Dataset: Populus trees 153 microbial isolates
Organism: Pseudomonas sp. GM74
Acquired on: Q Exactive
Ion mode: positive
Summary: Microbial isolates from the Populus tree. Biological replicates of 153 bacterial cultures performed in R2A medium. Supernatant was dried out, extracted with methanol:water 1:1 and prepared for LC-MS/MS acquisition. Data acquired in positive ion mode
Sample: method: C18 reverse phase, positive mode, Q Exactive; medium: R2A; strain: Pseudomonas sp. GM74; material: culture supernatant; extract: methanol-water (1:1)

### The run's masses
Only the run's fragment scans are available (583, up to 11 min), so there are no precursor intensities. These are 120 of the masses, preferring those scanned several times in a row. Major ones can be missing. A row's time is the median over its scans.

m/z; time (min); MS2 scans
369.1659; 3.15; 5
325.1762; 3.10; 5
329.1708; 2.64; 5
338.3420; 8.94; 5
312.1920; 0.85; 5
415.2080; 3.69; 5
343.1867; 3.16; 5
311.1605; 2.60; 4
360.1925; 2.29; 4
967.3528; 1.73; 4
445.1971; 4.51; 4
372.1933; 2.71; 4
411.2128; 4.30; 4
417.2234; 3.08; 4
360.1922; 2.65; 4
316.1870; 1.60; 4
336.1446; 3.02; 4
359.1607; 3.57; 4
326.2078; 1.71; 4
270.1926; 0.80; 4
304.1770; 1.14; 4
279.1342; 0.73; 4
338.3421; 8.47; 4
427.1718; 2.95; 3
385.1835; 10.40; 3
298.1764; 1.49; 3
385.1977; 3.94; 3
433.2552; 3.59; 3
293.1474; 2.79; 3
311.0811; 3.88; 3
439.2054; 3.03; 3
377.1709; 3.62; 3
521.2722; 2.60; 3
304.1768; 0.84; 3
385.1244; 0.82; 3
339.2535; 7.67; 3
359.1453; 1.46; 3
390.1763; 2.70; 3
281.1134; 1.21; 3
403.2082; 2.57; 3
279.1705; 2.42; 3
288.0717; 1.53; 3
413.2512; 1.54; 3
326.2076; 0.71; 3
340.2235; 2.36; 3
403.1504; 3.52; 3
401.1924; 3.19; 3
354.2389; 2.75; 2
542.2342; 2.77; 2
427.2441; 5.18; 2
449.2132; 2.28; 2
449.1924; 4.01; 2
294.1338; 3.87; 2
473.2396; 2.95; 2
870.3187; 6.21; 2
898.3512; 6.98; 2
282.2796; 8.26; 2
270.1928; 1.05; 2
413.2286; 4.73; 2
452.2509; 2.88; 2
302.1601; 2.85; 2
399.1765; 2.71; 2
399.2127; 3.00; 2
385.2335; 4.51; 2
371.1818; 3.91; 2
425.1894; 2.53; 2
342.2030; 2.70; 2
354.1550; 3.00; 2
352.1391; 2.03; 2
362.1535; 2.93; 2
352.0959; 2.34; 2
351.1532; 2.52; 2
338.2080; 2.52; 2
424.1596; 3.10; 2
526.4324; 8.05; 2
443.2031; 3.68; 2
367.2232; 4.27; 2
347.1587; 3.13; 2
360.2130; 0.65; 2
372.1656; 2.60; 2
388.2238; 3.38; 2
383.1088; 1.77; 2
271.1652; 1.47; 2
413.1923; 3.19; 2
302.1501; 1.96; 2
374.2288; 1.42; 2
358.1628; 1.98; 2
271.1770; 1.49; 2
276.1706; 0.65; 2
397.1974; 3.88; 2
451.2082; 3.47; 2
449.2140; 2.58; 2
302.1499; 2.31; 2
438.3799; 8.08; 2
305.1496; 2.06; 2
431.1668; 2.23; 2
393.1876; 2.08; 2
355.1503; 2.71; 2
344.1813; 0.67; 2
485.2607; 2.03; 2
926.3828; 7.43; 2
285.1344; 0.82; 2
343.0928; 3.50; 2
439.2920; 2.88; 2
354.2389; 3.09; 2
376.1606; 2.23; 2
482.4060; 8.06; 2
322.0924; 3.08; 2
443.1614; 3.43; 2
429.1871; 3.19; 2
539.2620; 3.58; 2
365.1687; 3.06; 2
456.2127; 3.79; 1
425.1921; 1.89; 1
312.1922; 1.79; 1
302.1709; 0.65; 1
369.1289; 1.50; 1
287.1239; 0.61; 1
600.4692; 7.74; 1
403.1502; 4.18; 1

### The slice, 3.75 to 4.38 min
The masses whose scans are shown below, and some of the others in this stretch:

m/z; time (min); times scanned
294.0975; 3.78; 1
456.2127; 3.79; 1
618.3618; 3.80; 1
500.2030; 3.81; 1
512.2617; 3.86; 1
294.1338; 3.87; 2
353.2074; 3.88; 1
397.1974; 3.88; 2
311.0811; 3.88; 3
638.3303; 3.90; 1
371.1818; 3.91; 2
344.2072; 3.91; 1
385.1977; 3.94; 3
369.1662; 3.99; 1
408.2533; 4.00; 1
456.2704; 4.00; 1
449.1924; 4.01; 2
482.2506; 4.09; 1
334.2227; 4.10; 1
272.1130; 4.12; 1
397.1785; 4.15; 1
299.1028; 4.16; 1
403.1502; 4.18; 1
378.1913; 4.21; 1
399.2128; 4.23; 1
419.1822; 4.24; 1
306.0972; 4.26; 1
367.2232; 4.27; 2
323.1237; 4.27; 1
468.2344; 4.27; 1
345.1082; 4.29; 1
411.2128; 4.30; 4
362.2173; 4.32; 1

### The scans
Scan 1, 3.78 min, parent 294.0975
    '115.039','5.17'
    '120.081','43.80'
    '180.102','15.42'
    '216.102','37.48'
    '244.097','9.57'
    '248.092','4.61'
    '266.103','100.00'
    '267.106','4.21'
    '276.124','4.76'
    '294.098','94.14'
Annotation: Ion C14H16NO6+, likely [M+H]+ of C14H15NO6; structure open. Confidence 0.76.
Fragment ions:
- 294.098: C14H16NO6+ precursor
- 266.103: C13H16NO5+ loss of CO
- 248.092: C13H14NO4+ loss of CH2O2
- 216.102: C13H14NO2+ loss of CH2O4
- 180.102: C10H14NO2+ loss of C4H2O4
- 120.081: C8H10N+ loss of C6H6O6
- 115.039: C5H7O3+ loss of C9H9NO3

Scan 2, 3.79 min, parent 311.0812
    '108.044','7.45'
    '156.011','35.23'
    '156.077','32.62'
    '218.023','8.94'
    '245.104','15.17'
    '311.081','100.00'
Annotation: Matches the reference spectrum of Sulfadimethoxine. Formula C12H14N4O4S, ion [M+H]+, structure COc1cc(NS(=O)(=O)c2ccc(N)cc2)nc(OC)n1.
Fragment ions:
- 311.081: C12H15N4O4S+ precursor
- 245.104: C12H13N4O2+ loss of H2O2S
- 218.023: C6H8N3O4S+ loss of C6H7N
- 156.077: C6H10N3O2+ loss of C6H5NO2S
- 156.011: C6H6NO2S+ loss of C6H9N3O2
- 108.044: C6H6NO+

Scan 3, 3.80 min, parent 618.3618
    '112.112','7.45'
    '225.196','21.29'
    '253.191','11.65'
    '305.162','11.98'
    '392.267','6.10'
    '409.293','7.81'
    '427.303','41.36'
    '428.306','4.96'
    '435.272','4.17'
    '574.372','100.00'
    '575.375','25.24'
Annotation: Ion C30H48N7O7+, likely [M+H]+ of C30H47N7O7; structure open. Confidence 0.70.
Fragment ions:
- 574.372: C29H48N7O5+ loss of CO2
- 435.272: C21H35N6O4+ loss of C9H13NO3
- 427.303: C20H39N6O4+ loss of C10H9NO3
- 409.293: C20H37N6O3+
- 392.267: C20H34N5O3+
- 305.162: C15H21N4O3+
- 253.191: C14H25N2O2+
- 225.196: C13H25N2O+
- 112.112: C7H14N+

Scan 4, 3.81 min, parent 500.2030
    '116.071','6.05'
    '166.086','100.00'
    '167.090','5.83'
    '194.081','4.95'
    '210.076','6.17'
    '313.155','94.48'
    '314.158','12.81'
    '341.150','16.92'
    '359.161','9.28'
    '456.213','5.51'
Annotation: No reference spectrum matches. Formula candidates: C25H30N3O8+ 0.45. By mass alone: 116.071 C5H10NO2+.

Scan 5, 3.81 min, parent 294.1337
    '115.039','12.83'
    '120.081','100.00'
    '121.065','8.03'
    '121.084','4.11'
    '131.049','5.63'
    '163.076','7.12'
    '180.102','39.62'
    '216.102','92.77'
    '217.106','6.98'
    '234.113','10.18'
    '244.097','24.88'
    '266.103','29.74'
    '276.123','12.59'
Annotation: Ion C15H20NO5+, likely [M+H]+ of C15H19NO5; structure open. Confidence 1.00. Likely class: Carboxylic acids and derivatives.
Structure candidates for C15H19NO5 [M+H]+, most likely first:
- COC(=O)C(Cc1ccccc1)NC(=O)CC(C)C(=O)O, p=0.06
- COC(=O)C(Cc1ccccc1)NC(=O)CCCC(=O)O, p=0.05
- COC(=O)C(Cc1ccccc1)NC(=O)C(C)CC(=O)O, p=0.05
- something else, p=0.84
Fragment ions:
- 276.123: C15H18NO4+ loss of H2O
- 266.103: C13H16NO5+ loss of C2H4
- 244.097: C14H14NO3+
- 234.113: C13H16NO3+ loss of C2H4O2
- 216.102: C13H14NO2+ loss of C2H6O3
- 180.102: C10H14NO2+ loss of C5H6O3
- 163.076: C10H11O2+ loss of C5H9NO3
- 131.049: C9H7O+ loss of C6H13NO4
- 121.065: C8H9O+ loss of C7H11NO4
- 120.081: C8H10N+ loss of C7H10O5
- 115.039: C5H7O3+ loss of C10H13NO2

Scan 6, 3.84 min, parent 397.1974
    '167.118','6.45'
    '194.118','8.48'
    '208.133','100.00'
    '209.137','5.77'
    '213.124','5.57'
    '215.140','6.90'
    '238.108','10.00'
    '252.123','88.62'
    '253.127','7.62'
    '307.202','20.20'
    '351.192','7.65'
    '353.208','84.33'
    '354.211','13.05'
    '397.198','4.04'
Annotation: Ion C19H29N2O7+, likely [M+H]+ of C19H28N2O7; structure open. Confidence 0.96.
Fragment ions:
- 397.198: C19H29N2O7+ precursor
- 353.208: C18H29N2O5+ loss of CO2
- 351.192: C18H27N2O5+ loss of CH2O2
- 307.202: C17H27N2O3+ loss of C2H2O4
- 252.123: C13H18NO4+ loss of C6H11NO3
- 238.108: C12H16NO4+ loss of C7H13NO3
- 215.140: C10H19N2O3+ loss of C9H10O4
- 213.124: C10H17N2O3+ loss of C9H12O4
- 208.133: C12H18NO2+ loss of C7H11NO5
- 194.118: C11H16NO2+
- 167.118: C9H15N2O+

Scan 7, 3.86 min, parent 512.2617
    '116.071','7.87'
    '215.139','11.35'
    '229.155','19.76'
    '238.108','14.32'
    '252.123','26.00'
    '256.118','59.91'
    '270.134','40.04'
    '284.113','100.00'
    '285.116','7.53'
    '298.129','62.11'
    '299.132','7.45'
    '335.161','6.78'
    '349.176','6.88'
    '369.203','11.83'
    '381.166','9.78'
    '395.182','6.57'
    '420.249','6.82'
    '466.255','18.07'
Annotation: Tentative composition C25H34N7O5+. Confidence 0.56.
Fragment ions:
- 466.255: C24H32N7O3+ loss of CH2O2
- 395.182: C20H23N6O3+ loss of C5H11NO2
- 381.166: C19H21N6O3+ loss of C6H13NO2
- 369.203: C19H25N6O2+ loss of C6H9NO3
- 349.176: C18H25N2O5+ loss of C7H9N5
- 270.134: C13H20NO5+
- 256.118: C12H18NO5+
- 252.123: C13H18NO4+
- 238.108: C12H16NO4+
- 229.155: C11H21N2O3+
- 215.139: C10H19N2O3+
- 116.071: C5H10NO2+

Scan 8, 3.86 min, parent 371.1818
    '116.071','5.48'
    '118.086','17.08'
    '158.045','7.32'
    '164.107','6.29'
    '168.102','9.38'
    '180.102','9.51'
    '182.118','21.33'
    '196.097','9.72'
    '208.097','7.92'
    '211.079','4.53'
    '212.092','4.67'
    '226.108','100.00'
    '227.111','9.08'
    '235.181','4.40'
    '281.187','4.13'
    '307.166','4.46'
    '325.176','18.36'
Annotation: Ion C17H27N2O7+, likely [M+H]+ of C17H26N2O7; structure open. Confidence 0.97. Likely class: Carboxylic acids and derivatives.
Fragment ions:
- 325.176: C16H25N2O5+ loss of CH2O2
- 307.166: C16H23N2O4+ loss of CH2O2 + H2O
- 281.187: C15H25N2O3+ loss of C2H2O4
- 235.181: C14H23N2O+ loss of C3H4O6
- 226.108: C11H16NO4+ loss of C6H11NO3
- 212.092: C10H14NO4+ loss of C7H13NO3
- 208.097: C11H14NO3+ loss of C6H13NO4
- 196.097: C10H14NO3+ loss of C7H13NO4
- 182.118: C10H16NO2+ loss of C7H11NO5
- 180.102: C10H14NO2+ loss of C7H13NO5
- 168.102: C9H14NO2+
- 164.107: C10H14NO+
- 158.045: C6H8NO4+
- 118.086: C5H12NO2+
- 116.071: C5H10NO2+

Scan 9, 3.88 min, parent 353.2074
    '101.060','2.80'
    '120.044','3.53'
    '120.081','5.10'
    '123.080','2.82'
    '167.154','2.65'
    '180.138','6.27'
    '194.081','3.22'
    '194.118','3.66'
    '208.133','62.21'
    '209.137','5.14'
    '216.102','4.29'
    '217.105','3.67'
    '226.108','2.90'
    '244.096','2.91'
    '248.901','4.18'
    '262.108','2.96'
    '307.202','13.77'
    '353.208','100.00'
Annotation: Tentative composition C18H29N2O5+. Confidence 0.90.
Fragment ions:
- 353.208: C18H29N2O5+ precursor
- 307.202: C17H27N2O3+ loss of CH2O2
- 226.108: C11H16NO4+ loss of C7H13NO
- 208.133: C12H18NO2+ loss of C6H11NO3
- 194.118: C11H16NO2+ loss of C7H13NO3
- 194.081: C10H12NO3+ loss of C8H17NO2
- 180.138: C11H18NO+ loss of C7H11NO4
- 167.154: C10H19N2+ loss of C8H10O5
- 123.080: C8H11O+
- 120.081: C8H10N+
- 120.044: C7H6NO+
- 101.060: C5H9O2+

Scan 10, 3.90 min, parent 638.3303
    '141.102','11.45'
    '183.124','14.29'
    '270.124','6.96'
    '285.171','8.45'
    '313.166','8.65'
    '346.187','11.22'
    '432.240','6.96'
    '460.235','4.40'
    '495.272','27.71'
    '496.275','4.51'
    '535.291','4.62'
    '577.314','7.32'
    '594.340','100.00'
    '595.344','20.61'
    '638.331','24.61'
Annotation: Tentative composition C32H44N7O7+. Confidence 0.69.
Fragment ions:
- 638.331: C32H44N7O7+ precursor
- 594.340: C31H44N7O5+ loss of CO2
- 577.314: C31H41N6O5+ loss of CH3NO2
- 535.291: C30H39N4O5+ loss of C2H5N3O2
- 495.272: C26H35N6O4+ loss of C6H9NO3
- 285.171: C16H21N4O+
- 270.124: C15H16N3O2+
- 183.124: C8H15N4O+
- 141.102: C7H13N2O+

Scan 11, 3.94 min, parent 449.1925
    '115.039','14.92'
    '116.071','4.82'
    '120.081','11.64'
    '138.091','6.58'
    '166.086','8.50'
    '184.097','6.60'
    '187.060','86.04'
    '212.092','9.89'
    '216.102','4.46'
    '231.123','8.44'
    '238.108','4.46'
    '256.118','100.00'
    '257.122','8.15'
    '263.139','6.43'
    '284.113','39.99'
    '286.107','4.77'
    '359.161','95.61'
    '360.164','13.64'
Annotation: Ion C22H29N2O8+, likely [M+H]+ of C22H28N2O8; structure open. Confidence 0.96. Likely class: Carboxylic acids and derivatives.
Fragment ions:
- 359.161: C19H23N2O5+ loss of C3H6O3
- 286.107: C16H16NO4+ loss of C6H13NO4
- 284.113: C13H18NO6+ loss of C9H11NO2
- 263.139: C14H19N2O3+ loss of C8H10O5
- 256.118: C12H18NO5+ loss of C10H11NO3
- 238.108: C12H16NO4+
- 231.123: C11H19O5+
- 216.102: C13H14NO2+
- 212.092: C10H14NO4+
- 187.060: C8H11O5+
- 184.097: C9H14NO3+
- 166.086: C9H12NO2+
- 138.091: C8H12NO+
- 120.081: C8H10N+
- 116.071: C5H10NO2+
- 115.039: C5H7O3+

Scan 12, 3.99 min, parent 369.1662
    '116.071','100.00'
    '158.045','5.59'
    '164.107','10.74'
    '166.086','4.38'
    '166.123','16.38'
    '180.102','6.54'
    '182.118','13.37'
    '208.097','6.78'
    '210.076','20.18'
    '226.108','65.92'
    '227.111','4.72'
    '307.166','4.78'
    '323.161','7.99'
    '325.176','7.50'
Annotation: Ion C17H25N2O7+, likely [M+H]+ of C17H24N2O7; structure open. Confidence 0.98.
Fragment ions:
- 325.176: C16H25N2O5+ loss of CO2
- 323.161: C16H23N2O5+ loss of CH2O2
- 307.166: C16H23N2O4+ loss of CH2O3
- 226.108: C11H16NO4+ loss of C6H9NO3
- 210.076: C10H12NO4+ loss of C7H13NO3
- 208.097: C11H14NO3+ loss of C6H11NO4
- 182.118: C10H16NO2+ loss of C7H9NO5
- 180.102: C10H14NO2+ loss of C7H11NO5
- 166.123: C10H16NO+
- 166.086: C9H12NO2+
- 164.107: C10H14NO+
- 158.045: C6H8NO4+
- 116.071: C5H10NO2+

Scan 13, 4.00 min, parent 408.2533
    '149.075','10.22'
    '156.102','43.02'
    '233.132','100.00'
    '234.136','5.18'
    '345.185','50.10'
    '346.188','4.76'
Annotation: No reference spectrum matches. Formula candidates: C26H34NO3+ 0.83. If right, neutral C26H33NO3, [M+H]+. Under C26H34NO3+: fragment formulas: 345.185 C24H25O2+, 233.132 C18H17+, 156.102 C8H14NO2+.

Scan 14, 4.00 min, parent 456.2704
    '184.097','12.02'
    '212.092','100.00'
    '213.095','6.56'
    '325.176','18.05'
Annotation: Ion C22H38N3O7+, likely [M+H]+ of C22H37N3O7; structure open. Confidence 0.93.
Fragment ions:
- 325.176: C16H25N2O5+ loss of C6H13NO2
- 212.092: C10H14NO4+
- 184.097: C9H14NO3+

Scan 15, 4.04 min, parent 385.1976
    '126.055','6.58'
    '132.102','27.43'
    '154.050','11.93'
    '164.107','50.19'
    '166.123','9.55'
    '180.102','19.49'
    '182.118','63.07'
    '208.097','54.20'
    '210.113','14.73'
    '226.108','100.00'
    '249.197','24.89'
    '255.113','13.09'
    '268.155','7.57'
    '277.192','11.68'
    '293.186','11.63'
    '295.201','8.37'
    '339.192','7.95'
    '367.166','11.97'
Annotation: Ion C18H29N2O7+, likely [M+H]+ of C18H28N2O7; structure open. Confidence 0.83. Likely class: Carboxylic acids and derivatives.
Fragment ions:
- 339.192: C17H27N2O5+ loss of CH2O2
- 295.201: C16H27N2O3+ loss of C2H2O4
- 293.186: C16H25N2O3+ loss of C2H4O4
- 277.192: C16H25N2O2+ loss of C2H4O5
- 268.155: C14H22NO4+ loss of C4H7NO3
- 255.113: C15H15N2O2+
- 249.197: C15H25N2O+ loss of C3H4O6
- 226.108: C11H16NO4+ loss of C7H13NO3
- 210.113: C11H16NO3+ loss of C7H13NO4
- 208.097: C11H14NO3+ loss of C7H15NO4
- 182.118: C10H16NO2+
- 180.102: C10H14NO2+
- 166.123: C10H16NO+
- 164.107: C10H14NO+
- 154.050: C7H8NO3+
- 132.102: C6H14NO2+
- 126.055: C6H8NO2+

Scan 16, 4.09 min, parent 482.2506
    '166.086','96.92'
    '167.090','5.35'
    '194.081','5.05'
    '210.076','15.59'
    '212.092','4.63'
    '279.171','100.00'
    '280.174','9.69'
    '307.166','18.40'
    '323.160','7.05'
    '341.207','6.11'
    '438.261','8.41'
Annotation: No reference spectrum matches. Formula candidates: C23H36N3O8+ 0.16. Mass differences fit C8H13NO5 to 279.171.

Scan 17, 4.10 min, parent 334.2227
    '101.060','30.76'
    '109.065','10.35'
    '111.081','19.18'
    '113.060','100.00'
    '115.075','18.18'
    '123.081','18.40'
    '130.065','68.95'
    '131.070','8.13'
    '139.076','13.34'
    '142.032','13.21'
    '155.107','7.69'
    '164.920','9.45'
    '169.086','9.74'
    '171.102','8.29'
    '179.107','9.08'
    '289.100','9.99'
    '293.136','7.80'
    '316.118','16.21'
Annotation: Ion formula C16H32NO6+; adduct and structure open. Confidence 0.90.
Fragment ions:
- 179.107: C11H15O2+
- 171.102: C9H15O3+ loss of C7H17NO3
- 169.086: C9H13O3+
- 155.107: C9H15O2+ loss of C7H17NO4
- 139.076: C8H11O2+
- 123.081: C8H11O+
- 115.075: C6H11O2+
- 113.060: C6H9O2+
- 111.081: C7H11O+
- 109.065: C7H9O+
- 101.060: C5H9O2+

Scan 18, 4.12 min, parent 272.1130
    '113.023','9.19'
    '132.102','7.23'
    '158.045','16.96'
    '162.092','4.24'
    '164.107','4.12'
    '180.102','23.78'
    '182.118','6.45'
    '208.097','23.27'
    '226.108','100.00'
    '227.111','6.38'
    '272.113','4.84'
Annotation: Ion C12H18NO6+, likely [M+H]+ of C12H17NO6; structure open. Confidence 0.95.
Fragment ions:
- 272.113: C12H18NO6+ precursor
- 226.108: C11H16NO4+ loss of CH2O2
- 208.097: C11H14NO3+ loss of CH2O2 + H2O
- 182.118: C10H16NO2+ loss of C2H2O4
- 180.102: C10H14NO2+ loss of C2H4O4
- 164.107: C10H14NO+ loss of C2H4O5
- 162.092: C10H12NO+ loss of C2H6O5
- 158.045: C6H8NO4+ loss of C6H10O2
- 132.102: C6H14NO2+ loss of C6H4O4
- 113.023: C5H5O3+ loss of C7H13NO3

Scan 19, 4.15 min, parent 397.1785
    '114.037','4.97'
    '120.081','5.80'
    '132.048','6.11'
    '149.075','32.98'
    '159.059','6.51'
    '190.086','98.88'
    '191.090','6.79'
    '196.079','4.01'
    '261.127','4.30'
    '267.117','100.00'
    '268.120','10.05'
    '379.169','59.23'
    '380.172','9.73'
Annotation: Ion C19H29N2O5S+, likely [M+H]+ of C19H28N2O5S; structure open. Confidence 0.96.
Structure candidates for C19H28N2O5S [M+H]+, most likely first:
- CC(C)(CO)C(O)C(=O)NCCC(=O)NCCSC(=O)Cc1ccccc1 (in silico), p=0.21
- something else, p=0.79
Fragment ions:
- 379.169: C19H27N2O4S+ loss of H2O
- 267.117: C13H19N2O2S+ loss of C6H10O3
- 261.127: C11H21N2O3S+ loss of C8H8O2
- 196.079: C10H14NOS+
- 190.086: C11H12NO2+
- 159.059: C6H11N2OS+
- 149.075: C5H13N2OS+
- 132.048: C5H10NOS+
- 120.081: C8H10N+
- 114.037: C5H8NS+

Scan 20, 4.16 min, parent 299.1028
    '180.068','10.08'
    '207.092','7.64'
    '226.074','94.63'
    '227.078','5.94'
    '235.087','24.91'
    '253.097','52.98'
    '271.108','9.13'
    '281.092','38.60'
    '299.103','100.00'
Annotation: Ion C16H15N2O4+, likely [M+H]+ of C16H14N2O4; structure open. Confidence 0.99.
Structure candidates for C16H14N2O4 [M+H]+, most likely first:
- CC(Cc1nc(C(=O)O)cc2c1[nH]c1ccccc12)C(=O)O (in silico), p=0.15
- O=C(O)CCCc1nc(C(=O)O)cc2c1[nH]c1ccccc12 (in silico), p=0.03
- something else, p=0.82
Fragment ions:
- 299.103: C16H15N2O4+ precursor
- 281.092: C16H13N2O3+ loss of H2O
- 271.108: C15H15N2O3+ loss of CO
- 253.097: C15H13N2O2+ loss of CH2O2
- 235.087: C15H11N2O+ loss of CH2O2 + H2O
- 226.074: C13H10N2O2+•
- 207.092: C14H11N2+ loss of C2H4O4
- 180.068: C12H8N2+•

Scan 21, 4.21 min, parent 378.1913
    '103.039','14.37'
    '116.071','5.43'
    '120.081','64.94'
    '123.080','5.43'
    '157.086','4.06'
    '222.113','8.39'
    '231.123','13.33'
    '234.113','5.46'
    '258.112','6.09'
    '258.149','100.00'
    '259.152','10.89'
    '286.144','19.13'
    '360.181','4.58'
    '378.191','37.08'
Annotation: Ion formula C20H28NO6+; adduct and structure open. Confidence 0.99.
Fragment ions:
- 378.191: C20H28NO6+ precursor
- 360.181: C20H26NO5+ loss of H2O
- 286.144: C17H20NO3+ loss of C3H8O3
- 258.149: C16H20NO2+ loss of C4H8O4
- 258.112: C15H16NO3+ loss of C5H12O3
- 234.113: C13H16NO3+ loss of C7H12O3
- 231.123: C11H19O5+ loss of C9H9NO
- 222.113: C12H16NO3+ loss of C8H12O3
- 157.086: C8H13O3+
- 123.080: C8H11O+
- 120.081: C8H10N+
- 116.071: C5H10NO2+
- 103.039: C4H7O3+

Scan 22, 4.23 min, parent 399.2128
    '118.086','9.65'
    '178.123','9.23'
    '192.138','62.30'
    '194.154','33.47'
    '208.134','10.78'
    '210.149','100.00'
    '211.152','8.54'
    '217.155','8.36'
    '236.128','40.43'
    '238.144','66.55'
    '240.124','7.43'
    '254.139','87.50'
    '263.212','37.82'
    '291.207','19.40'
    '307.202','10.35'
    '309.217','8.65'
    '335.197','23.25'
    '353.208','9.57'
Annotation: Tentative composition C19H31N2O7+. Confidence 0.85.
Fragment ions:
- 353.208: C18H29N2O5+ loss of CH2O2
- 335.197: C18H27N2O4+ loss of CH2O2 + H2O
- 309.217: C17H29N2O3+ loss of C2H2O4
- 307.202: C17H27N2O3+ loss of C2H4O4
- 291.207: C17H27N2O2+ loss of C2H4O5
- 263.212: C16H27N2O+ loss of C3H4O6
- 254.139: C13H20NO4+ loss of C6H11NO3
- 240.124: C12H18NO4+ loss of C7H13NO3
- 238.144: C13H20NO3+ loss of C6H11NO4
- 236.128: C13H18NO3+ loss of C6H13NO4
- 217.155: C10H21N2O3+ loss of C9H10O4
- 210.149: C12H20NO2+ loss of C7H11NO5
- 208.134: C12H18NO2+ loss of C7H13NO5
- 194.154: C12H20NO+
- 192.138: C12H18NO+
- 178.123: C11H16NO+
- 118.086: C5H12NO2+

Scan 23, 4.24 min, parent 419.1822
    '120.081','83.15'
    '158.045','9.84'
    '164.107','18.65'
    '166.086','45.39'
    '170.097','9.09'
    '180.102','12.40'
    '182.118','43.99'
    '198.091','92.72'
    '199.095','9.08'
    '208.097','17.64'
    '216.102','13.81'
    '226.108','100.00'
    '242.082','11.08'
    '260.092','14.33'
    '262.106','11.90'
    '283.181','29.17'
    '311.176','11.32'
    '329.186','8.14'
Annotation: Ion C21H27N2O7+, likely [M+H]+ of C21H26N2O7; structure open. Confidence 0.78.
Fragment ions:
- 329.186: C19H25N2O3+ loss of C2H2O4
- 311.176: C19H23N2O2+ loss of C2H4O5
- 283.181: C18H23N2O+ loss of C3H4O6
- 260.092: C14H14NO4+ loss of C7H13NO3
- 242.082: C14H12NO3+ loss of C7H15NO4
- 226.108: C11H16NO4+ loss of C10H11NO3
- 216.102: C13H14NO2+
- 208.097: C11H14NO3+
- 198.091: C13H12NO+
- 182.118: C10H16NO2+
- 180.102: C10H14NO2+
- 170.097: C12H12N+
- 166.086: C9H12NO2+
- 164.107: C10H14NO+
- 158.045: C6H8NO4+
- 120.081: C8H10N+

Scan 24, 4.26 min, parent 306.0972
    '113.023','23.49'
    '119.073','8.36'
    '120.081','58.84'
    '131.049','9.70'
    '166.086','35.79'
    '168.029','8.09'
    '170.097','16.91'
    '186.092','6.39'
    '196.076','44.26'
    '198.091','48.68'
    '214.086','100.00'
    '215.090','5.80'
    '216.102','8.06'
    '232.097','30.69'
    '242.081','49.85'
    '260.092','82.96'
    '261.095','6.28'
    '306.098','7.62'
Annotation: Ion formula C15H16NO6+; adduct and structure open. Confidence 1.00.
Fragment ions:
- 306.098: C15H16NO6+ precursor
- 260.092: C14H14NO4+ loss of CH2O2
- 242.081: C14H12NO3+ loss of CH2O2 + H2O
- 232.097: C13H14NO3+ loss of C2H2O3
- 216.102: C13H14NO2+ loss of C2H2O4
- 214.086: C13H12NO2+ loss of C2H4O4
- 198.091: C13H12NO+ loss of C2H4O5
- 196.076: C13H10NO+ loss of C2H6O5
- 186.092: C12H12NO+ loss of C3H4O5
- 170.097: C12H12N+ loss of C3H4O6
- 168.029: C7H6NO4+ loss of C8H10O2
- 166.086: C9H12NO2+ loss of C6H4O4
- 131.049: C9H7O+ loss of C6H9NO5
- 120.081: C8H10N+ loss of C7H6O6
- 113.023: C5H5O3+ loss of C10H11NO3

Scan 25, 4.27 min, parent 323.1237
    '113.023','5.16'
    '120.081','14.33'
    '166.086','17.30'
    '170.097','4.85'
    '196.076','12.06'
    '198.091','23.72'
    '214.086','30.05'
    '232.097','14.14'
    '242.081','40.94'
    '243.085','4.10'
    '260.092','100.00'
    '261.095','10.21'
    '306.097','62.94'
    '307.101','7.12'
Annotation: Ion formula C15H19N2O6+; adduct and structure open. Confidence 1.00.
Fragment ions:
- 306.097: C15H16NO6+ loss of NH3
- 260.092: C14H14NO4+ loss of CH5NO2
- 242.081: C14H12NO3+
- 232.097: C13H14NO3+ loss of C2H5NO3
- 214.086: C13H12NO2+ loss of C2H7NO4
- 198.091: C13H12NO+ loss of C2H7NO5
- 196.076: C13H10NO+
- 170.097: C12H12N+ loss of C3H7NO6
- 166.086: C9H12NO2+ loss of C6H7NO4
- 120.081: C8H10N+
- 113.023: C5H5O3+

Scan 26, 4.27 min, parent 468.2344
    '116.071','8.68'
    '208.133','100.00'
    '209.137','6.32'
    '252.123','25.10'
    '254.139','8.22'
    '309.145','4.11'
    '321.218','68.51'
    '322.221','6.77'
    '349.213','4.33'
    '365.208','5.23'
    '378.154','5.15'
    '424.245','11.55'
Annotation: Ion C22H34N3O8+, likely [M+H]+ of C22H33N3O8; structure open. This scan alone may not settle the call. Confidence 0.77.
Fragment ions:
- 424.245: C21H34N3O6+ loss of CO2
- 378.154: C19H24NO7+ loss of C3H10N2O
- 365.208: C19H29N2O5+ loss of C3H5NO3
- 349.213: C19H29N2O4+ loss of C3H5NO4
- 321.218: C18H29N2O3+ loss of C4H5NO5
- 309.145: C15H21N2O5+ loss of C7H13NO3
- 254.139: C13H20NO4+
- 252.123: C13H18NO4+
- 208.133: C12H18NO2+
- 116.071: C5H10NO2+

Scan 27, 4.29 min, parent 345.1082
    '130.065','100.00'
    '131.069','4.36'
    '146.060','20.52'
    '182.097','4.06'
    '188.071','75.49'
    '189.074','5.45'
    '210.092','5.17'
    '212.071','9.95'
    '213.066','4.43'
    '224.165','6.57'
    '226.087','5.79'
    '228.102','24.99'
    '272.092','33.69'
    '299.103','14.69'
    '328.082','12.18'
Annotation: Ion C17H17N2O6+, likely [M+H]+ of C17H16N2O6; structure open. Confidence 0.99.
Fragment ions:
- 328.082: C17H14NO6+ loss of NH3
- 299.103: C16H15N2O4+ loss of CH2O2
- 272.092: C15H14NO4+ loss of C2H3NO2
- 228.102: C14H14NO2+ loss of C3H3NO4
- 226.087: C14H12NO2+ loss of C3H5NO4
- 213.066: C12H9N2O2+ loss of C5H8O4
- 212.071: C13H10NO2+ loss of C4H7NO4
- 210.092: C14H12NO+ loss of C3H5NO5
- 188.071: C11H10NO2+ loss of C6H7NO4
- 182.097: C13H12N+ loss of C4H5NO6
- 146.060: C9H8NO+ loss of C8H9NO5
- 130.065: C9H8N+

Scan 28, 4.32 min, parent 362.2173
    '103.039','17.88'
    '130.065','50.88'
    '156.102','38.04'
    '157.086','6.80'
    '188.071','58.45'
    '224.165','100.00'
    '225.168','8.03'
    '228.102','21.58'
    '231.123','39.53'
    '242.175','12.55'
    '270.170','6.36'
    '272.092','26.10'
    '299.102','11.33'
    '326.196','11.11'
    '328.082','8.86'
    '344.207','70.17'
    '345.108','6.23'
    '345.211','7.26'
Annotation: Ion C17H32NO7+, likely [M+H]+ of C17H31NO7; structure open. Confidence 0.99. Likely class: Carboxylic acids and derivatives.
Fragment ions:
- 344.207: C17H30NO6+ loss of H2O
- 326.196: C17H28NO5+ loss of 2 H2O
- 270.170: C14H24NO4+ loss of C3H8O3
- 242.175: C13H24NO3+ loss of C4H8O4
- 231.123: C11H19O5+ loss of C6H13NO2
- 224.165: C13H22NO2+ loss of C4H10O5
- 188.071: C11H10NO2+
- 157.086: C8H13O3+
- 156.102: C8H14NO2+
- 130.065: C9H8N+
- 103.039: C4H7O3+

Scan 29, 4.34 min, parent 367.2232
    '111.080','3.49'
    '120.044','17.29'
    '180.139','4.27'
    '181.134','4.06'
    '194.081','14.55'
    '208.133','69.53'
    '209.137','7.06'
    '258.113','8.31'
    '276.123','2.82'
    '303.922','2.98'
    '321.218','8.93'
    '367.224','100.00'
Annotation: Ion C19H31N2O5+, likely [M+H]+ of C19H30N2O5; structure open. Confidence 0.71.
Fragment ions:
- 367.224: C19H31N2O5+ precursor
- 321.218: C18H29N2O3+ loss of CH2O2
- 208.133: C12H18NO2+ loss of C7H13NO3
- 194.081: C10H12NO3+ loss of C9H19NO2
- 181.134: C10H17N2O+ loss of C9H14O4
- 180.139: C11H18NO+ loss of C8H13NO4
- 120.044: C7H6NO+
- 111.080: C7H11O+

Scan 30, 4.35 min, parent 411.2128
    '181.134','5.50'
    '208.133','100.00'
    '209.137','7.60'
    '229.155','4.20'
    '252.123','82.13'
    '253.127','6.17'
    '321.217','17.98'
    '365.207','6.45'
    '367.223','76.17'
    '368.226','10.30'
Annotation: Ion C20H31N2O7+, likely [M+H]+ of C20H30N2O7; structure open. Confidence 0.96.
Fragment ions:
- 367.223: C19H31N2O5+ loss of CO2
- 365.207: C19H29N2O5+ loss of CH2O2
- 321.217: C18H29N2O3+ loss of C2H2O4
- 252.123: C13H18NO4+ loss of C7H13NO3
- 229.155: C11H21N2O3+ loss of C9H10O4
- 208.133: C12H18NO2+
- 181.134: C10H17N2O+

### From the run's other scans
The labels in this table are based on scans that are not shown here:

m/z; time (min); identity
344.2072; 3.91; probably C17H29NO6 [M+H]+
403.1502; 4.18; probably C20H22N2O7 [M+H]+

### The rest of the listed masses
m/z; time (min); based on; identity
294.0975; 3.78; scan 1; probably C14H15NO6 [M+H]+
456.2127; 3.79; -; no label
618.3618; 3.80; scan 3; probably C30H47N7O7 [M+H]+
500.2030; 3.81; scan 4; no label
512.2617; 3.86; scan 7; tentatively C25H34N7O5+
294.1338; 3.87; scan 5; probably C15H19NO5 [M+H]+
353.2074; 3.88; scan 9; tentatively C18H29N2O5+
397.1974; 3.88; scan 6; probably C19H28N2O7 [M+H]+
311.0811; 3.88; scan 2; putatively Sulfadimethoxine, C12H14N4O4S [M+H]+, often an added standard
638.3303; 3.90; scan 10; tentatively C32H44N7O7+
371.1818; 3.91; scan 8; probably C17H26N2O7 [M+H]+
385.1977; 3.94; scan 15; probably C18H28N2O7 [M+H]+
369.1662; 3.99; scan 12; probably C17H24N2O7 [M+H]+
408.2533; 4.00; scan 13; no label
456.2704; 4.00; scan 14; probably C22H37N3O7 [M+H]+
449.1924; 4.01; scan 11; probably C22H28N2O8 [M+H]+
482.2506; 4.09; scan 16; no label
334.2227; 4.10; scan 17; C16H32NO6+
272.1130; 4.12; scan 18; probably C12H17NO6 [M+H]+
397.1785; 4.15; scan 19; probably C19H28N2O5S [M+H]+
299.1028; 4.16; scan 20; probably C16H14N2O4 [M+H]+
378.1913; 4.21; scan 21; C20H28NO6+
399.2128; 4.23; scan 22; tentatively C19H31N2O7+
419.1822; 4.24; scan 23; probably C21H26N2O7 [M+H]+
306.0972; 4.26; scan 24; C15H16NO6+
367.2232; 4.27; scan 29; probably C19H30N2O5 [M+H]+
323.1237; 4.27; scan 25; C15H19N2O6+
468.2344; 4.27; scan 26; probably C22H33N3O8 [M+H]+
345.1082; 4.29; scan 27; probably C17H16N2O6 [M+H]+
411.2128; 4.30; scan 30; probably C20H30N2O7 [M+H]+
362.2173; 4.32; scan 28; probably C17H31NO7 [M+H]+